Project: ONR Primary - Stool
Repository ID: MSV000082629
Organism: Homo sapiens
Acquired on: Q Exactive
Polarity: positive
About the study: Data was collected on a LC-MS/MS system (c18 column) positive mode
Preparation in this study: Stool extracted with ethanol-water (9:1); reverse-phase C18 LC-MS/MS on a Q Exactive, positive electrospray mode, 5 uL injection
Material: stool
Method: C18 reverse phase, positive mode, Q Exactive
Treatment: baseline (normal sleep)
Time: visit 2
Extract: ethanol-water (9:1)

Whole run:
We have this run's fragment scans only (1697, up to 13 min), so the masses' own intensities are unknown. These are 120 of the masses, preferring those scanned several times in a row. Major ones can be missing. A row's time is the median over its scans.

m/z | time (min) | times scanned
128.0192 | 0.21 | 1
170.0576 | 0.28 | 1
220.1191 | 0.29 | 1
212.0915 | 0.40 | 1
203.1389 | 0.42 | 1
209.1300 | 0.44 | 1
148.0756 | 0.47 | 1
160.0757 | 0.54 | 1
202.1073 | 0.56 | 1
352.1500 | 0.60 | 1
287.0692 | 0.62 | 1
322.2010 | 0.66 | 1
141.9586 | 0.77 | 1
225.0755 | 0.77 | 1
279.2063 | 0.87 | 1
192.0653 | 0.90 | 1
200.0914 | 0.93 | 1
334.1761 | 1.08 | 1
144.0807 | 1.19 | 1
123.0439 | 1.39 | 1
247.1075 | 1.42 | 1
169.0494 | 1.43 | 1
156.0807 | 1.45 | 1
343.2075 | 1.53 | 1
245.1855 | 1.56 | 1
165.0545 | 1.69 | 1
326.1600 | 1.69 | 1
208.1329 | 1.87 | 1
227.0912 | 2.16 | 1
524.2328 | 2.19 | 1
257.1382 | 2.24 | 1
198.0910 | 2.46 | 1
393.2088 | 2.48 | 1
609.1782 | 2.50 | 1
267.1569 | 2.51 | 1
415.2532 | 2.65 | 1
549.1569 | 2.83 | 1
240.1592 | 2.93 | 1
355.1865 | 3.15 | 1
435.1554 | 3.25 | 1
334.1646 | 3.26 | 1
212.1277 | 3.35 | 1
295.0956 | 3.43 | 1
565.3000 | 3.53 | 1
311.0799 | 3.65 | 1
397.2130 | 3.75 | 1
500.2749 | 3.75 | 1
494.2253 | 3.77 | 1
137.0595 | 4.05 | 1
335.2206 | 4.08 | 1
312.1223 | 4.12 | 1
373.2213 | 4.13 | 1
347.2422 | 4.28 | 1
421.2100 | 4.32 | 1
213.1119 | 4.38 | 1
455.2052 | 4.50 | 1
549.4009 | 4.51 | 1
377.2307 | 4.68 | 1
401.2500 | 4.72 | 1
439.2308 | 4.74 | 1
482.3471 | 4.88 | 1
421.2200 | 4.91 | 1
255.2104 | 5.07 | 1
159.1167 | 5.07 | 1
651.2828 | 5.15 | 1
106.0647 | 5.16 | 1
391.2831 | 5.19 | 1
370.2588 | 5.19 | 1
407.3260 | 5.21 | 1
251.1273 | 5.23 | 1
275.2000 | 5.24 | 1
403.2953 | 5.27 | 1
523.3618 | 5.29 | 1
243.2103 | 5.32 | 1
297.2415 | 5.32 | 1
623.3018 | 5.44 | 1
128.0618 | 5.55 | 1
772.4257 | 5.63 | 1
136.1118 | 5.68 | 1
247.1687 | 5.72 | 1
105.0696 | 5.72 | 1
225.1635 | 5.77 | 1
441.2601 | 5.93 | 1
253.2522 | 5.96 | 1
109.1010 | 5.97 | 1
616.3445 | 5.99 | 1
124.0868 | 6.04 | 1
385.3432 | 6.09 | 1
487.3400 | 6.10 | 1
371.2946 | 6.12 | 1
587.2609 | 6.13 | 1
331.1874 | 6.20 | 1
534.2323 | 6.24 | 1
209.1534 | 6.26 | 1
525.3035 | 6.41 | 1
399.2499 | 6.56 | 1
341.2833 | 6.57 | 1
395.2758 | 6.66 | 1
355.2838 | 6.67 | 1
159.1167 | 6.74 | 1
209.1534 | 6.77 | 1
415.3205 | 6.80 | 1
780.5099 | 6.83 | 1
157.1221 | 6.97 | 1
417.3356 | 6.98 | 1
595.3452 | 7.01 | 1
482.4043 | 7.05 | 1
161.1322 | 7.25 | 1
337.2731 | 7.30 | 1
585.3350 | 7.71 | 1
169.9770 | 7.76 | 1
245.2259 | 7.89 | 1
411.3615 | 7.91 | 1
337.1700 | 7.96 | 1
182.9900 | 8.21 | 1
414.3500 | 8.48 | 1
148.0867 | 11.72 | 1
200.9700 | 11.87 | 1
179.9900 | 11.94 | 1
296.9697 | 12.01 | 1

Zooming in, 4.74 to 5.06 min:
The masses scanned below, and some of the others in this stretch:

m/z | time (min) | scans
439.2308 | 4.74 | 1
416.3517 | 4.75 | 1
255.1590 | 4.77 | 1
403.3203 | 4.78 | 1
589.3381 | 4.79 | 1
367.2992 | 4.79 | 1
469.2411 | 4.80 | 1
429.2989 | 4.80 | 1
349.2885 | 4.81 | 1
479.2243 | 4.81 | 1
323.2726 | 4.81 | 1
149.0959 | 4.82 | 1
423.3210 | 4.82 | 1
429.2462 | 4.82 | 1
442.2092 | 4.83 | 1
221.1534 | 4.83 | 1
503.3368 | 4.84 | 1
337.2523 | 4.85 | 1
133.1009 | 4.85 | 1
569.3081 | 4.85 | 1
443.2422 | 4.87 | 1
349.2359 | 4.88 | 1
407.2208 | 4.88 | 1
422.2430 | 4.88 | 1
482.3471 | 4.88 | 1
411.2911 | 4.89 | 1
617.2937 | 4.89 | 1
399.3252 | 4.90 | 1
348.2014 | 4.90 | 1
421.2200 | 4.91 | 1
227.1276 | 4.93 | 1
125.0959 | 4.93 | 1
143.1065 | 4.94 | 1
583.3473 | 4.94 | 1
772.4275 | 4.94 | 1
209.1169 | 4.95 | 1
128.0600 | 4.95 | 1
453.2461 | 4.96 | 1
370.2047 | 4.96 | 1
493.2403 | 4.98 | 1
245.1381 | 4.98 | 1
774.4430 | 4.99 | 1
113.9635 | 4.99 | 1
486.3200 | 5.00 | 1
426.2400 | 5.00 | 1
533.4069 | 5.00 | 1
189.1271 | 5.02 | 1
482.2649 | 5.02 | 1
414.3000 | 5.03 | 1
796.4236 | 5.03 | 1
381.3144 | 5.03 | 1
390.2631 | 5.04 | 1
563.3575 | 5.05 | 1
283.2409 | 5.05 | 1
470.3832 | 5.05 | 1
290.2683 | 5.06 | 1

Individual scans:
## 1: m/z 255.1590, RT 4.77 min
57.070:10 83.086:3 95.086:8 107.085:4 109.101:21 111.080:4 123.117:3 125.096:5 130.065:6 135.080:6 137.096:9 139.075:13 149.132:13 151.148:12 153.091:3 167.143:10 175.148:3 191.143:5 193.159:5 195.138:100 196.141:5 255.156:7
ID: Likely formula C14H22O4 ([M+H]+, ion C14H23O4+).

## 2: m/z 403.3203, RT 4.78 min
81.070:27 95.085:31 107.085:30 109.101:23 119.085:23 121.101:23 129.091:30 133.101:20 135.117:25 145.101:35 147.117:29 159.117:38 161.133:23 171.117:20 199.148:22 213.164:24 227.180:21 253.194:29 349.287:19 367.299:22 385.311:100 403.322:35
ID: Composition C26H43O3+; not identified further. Class: Steroids and steroid derivatives.

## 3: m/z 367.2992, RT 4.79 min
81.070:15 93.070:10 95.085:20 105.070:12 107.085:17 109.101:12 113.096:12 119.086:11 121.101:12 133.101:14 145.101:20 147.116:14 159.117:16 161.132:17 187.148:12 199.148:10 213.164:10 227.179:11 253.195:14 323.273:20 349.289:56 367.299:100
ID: Composition C26H39O+; not identified further. Class: Steroids and steroid derivatives.

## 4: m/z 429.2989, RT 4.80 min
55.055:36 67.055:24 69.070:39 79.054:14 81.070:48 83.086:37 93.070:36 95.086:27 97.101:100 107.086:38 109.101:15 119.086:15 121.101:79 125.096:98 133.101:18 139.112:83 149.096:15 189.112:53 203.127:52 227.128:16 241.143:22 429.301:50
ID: Composition C27H41O4+; not identified further.

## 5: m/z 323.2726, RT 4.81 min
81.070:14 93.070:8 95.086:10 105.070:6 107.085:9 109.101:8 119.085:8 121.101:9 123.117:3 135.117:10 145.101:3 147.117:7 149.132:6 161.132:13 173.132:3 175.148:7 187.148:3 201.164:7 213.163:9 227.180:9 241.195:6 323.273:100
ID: Composition C24H35+; not identified further.

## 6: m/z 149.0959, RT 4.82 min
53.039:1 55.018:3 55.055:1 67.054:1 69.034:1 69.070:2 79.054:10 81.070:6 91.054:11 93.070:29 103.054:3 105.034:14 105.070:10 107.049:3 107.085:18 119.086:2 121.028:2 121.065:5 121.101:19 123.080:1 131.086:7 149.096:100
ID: Composition C10H13O+; not identified further.

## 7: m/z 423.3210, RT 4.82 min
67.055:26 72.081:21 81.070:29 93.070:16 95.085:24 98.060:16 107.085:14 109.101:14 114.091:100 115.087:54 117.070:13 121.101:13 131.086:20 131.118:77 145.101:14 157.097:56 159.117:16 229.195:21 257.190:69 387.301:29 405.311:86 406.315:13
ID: Likely formula C24H42N2O4 ([M+H]+, ion C24H43N2O4+).

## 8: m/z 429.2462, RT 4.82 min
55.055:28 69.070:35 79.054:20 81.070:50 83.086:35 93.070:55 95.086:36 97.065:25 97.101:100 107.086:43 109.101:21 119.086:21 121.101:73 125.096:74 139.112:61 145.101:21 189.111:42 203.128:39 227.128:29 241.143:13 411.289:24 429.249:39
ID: Composition C22H37O8+; not identified further.

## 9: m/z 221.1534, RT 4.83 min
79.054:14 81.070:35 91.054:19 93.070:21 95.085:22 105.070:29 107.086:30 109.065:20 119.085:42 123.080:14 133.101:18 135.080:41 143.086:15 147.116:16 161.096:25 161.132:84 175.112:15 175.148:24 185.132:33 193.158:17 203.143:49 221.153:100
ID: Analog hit: Walleminone | C=C1CC(O)C(O)C(C)C(=O)CC2C1CC2(C)C | [M+H-H2O]+ | delta -14.0157 | -CH2. That gives C14H21O2+. The scaffold is a hypothesis.

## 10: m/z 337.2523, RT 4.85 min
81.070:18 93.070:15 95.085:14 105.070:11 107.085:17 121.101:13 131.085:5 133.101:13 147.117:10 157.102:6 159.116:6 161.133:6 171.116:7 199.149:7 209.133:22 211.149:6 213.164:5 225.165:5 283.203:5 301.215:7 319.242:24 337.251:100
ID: Composition C24H33O+; not identified further.

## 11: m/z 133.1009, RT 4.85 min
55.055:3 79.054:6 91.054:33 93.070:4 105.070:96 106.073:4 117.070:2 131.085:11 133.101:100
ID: Composition C10H13+; not identified further.

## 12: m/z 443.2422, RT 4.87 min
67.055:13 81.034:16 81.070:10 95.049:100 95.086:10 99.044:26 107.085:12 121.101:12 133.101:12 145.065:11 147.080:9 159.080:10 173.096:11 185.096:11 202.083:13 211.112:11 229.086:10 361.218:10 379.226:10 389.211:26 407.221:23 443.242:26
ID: Composition C26H35O6+; not identified further.

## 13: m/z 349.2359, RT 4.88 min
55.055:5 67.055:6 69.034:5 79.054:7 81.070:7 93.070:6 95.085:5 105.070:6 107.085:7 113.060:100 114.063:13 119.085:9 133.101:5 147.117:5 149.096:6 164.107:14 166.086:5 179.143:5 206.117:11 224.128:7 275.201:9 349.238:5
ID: Composition C21H33O4+; not identified further.

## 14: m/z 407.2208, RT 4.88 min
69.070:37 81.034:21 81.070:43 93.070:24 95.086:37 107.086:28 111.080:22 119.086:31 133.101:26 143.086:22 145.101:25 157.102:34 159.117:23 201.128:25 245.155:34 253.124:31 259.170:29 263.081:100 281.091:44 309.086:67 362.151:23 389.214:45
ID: Best ion formula, uncertain: C26H31O4+.

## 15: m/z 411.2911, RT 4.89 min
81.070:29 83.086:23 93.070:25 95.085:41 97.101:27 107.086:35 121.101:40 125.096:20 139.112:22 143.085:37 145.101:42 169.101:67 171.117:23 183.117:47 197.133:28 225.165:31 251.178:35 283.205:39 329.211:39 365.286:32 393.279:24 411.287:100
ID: Precursor loses CH2O2 to 365.286. Low-mass fragments fit 169.101 C13H13+, 145.101 C11H13+, 143.085 C11H11+, 121.101 C9H13+, 95.085 C7H11+.

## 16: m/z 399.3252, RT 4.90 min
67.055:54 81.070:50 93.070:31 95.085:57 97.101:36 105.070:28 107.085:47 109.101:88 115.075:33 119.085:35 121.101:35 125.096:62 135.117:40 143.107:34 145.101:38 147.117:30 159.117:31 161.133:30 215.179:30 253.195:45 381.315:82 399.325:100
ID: Composition C27H43O2+; not identified further. Class: Steroids and steroid derivatives.

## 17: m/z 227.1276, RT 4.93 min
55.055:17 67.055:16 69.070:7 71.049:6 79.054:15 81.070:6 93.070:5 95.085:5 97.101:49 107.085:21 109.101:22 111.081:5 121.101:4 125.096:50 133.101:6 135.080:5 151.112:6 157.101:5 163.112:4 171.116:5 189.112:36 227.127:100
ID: Composition C12H19O4+; not identified further.

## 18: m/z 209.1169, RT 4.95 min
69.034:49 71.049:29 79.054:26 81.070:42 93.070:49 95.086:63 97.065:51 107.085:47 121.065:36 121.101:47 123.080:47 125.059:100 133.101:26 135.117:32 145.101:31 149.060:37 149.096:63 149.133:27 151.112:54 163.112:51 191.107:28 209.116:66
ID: Composition C12H17O3+; not identified further.

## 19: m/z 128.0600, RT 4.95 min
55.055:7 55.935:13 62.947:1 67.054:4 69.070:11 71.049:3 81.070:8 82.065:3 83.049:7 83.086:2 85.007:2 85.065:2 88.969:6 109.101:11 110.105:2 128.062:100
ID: Low-mass fragments fit 82.065 C5H8N+, 71.049 C4H7O+, 67.054 C5H7+, 55.055 C4H7+.

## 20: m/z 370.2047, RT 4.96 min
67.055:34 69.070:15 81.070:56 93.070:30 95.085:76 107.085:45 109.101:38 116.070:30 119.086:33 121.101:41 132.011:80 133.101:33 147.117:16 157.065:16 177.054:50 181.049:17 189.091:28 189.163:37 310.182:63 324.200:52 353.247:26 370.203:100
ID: Likely formula C19H31NO4S ([M+H]+, ion C19H32NO4S+).

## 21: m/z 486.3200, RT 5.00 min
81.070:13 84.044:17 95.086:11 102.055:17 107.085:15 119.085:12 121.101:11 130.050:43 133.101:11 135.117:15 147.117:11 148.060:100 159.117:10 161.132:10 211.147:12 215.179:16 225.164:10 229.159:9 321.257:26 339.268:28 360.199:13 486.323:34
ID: [M+H-2H2O]+ of C29H47NO7; probably Glu-DCA, CC(CCC(=O)NC(CCC(=O)O)C(=O)O)C1CCC2C3CCC4CC(O)CCC4(C)C3CC(O)C12C or a near isomer. Class: Steroids and steroid derivatives.
Candidates for C29H47NO7 [M+H-2H2O]+, with the chance of each:
- Glu-DCA, CC(CCC(=O)NC(CCC(=O)O)C(=O)O)C1CCC2C3CCC4CC(O)CCC4(C)C3CC(O)C12C 0.31
- Glutamate conjugated chenodeoxycholic acid, CC(CCC(=O)NC(CCC(=O)O)C(=O)O)C1CCC2C3C(O)CC4CC(O)CCC4(C)C3CCC12C 0.20
- not listed 0.49

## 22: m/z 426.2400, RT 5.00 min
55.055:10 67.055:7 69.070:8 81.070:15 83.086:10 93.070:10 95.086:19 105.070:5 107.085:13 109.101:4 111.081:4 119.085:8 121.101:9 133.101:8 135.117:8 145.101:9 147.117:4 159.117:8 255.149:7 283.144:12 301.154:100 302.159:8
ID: Low-mass fragments fit 107.085 C8H11+, 95.086 C7H11+, 93.070 C7H9+, 83.086 C6H11+, 81.070 C6H9+.

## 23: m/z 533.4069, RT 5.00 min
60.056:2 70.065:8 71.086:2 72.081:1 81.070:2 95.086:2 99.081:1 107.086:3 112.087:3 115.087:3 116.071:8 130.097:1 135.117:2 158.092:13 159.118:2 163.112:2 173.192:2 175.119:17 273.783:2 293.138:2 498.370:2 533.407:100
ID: Best ion formula, uncertain: C30H53N4O4+.

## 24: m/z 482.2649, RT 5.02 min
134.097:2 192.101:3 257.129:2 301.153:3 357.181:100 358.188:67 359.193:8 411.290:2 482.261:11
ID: Tentative formulas, best first: C27H36N3O5+ 0.10.

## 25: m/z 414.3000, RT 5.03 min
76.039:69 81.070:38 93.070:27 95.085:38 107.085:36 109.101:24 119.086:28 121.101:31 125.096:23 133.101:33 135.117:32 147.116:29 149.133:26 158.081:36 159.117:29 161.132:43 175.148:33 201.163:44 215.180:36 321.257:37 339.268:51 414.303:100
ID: [M+H-2H2O]+ of Glycoursodeoxycholic acid (C26H43NO5); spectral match. CC(CCC(=O)NCC(=O)O)C1CCC2C3C(O)CC4CC(O)CCC4(C)C3CCC12C. (Lipids and lipid-like molecules / Steroids and steroid derivatives)

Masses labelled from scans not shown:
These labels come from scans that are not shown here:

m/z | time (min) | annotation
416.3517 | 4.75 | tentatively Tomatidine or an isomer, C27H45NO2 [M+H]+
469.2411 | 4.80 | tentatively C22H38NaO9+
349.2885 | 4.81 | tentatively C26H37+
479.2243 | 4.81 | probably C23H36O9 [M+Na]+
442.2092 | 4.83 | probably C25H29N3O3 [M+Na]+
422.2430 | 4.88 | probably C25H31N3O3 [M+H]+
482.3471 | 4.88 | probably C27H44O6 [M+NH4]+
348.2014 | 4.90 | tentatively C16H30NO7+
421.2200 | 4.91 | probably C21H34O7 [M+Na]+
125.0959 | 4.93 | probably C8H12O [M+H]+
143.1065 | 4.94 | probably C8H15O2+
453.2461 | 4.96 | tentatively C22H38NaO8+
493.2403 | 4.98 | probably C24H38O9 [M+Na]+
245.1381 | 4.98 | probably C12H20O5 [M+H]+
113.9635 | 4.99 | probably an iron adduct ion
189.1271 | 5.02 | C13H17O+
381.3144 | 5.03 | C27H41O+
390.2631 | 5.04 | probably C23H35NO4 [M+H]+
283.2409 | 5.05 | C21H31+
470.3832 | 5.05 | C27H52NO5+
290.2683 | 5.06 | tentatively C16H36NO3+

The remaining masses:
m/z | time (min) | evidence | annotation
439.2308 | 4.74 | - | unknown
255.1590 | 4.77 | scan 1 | probably C14H22O4 [M+H]+
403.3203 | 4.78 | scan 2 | C26H43O3+
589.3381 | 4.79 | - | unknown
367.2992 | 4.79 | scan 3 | C26H39O+
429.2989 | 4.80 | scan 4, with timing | probably [M+H-2H2O]+ of the molecule that gives 482.3471 (C27H44O6)
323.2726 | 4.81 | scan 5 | C24H35+
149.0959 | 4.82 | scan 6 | C10H13O+
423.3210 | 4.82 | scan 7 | probably C24H42N2O4 [M+H]+
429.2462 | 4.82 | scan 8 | C22H37O8+
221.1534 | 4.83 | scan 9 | C14H21O2+
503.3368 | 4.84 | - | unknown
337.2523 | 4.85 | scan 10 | C24H33O+
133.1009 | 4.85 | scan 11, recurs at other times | C10H13+ (perhaps background, or a peak's tail)
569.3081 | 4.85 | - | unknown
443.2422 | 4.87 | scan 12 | C26H35O6+
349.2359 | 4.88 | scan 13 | C21H33O4+
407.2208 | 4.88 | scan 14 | tentatively C26H31O4+
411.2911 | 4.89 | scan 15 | unknown
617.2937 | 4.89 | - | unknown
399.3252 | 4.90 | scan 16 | C27H43O2+
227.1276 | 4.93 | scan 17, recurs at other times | C12H19O4+ (perhaps background, or a peak's tail)
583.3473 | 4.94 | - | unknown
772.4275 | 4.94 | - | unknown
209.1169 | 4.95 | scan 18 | C12H17O3+
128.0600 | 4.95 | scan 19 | unknown
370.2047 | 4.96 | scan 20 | probably C19H31NO4S [M+H]+
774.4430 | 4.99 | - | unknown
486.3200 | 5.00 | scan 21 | likely Glu-DCA or an isomer, C29H47NO7 [M+H-2H2O]+
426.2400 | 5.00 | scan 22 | unknown
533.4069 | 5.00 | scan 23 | tentatively C30H53N4O4+
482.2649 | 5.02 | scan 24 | unknown
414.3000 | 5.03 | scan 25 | putatively Glycoursodeoxycholic acid, C26H43NO5 [M+H-2H2O]+
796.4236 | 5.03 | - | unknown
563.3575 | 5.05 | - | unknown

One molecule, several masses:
- At 4.88 min, 2 masses probably come from one molecule, C27H44O6: 482.3471 [M+NH4]+ and 429.2989 [M+H-2H2O]+.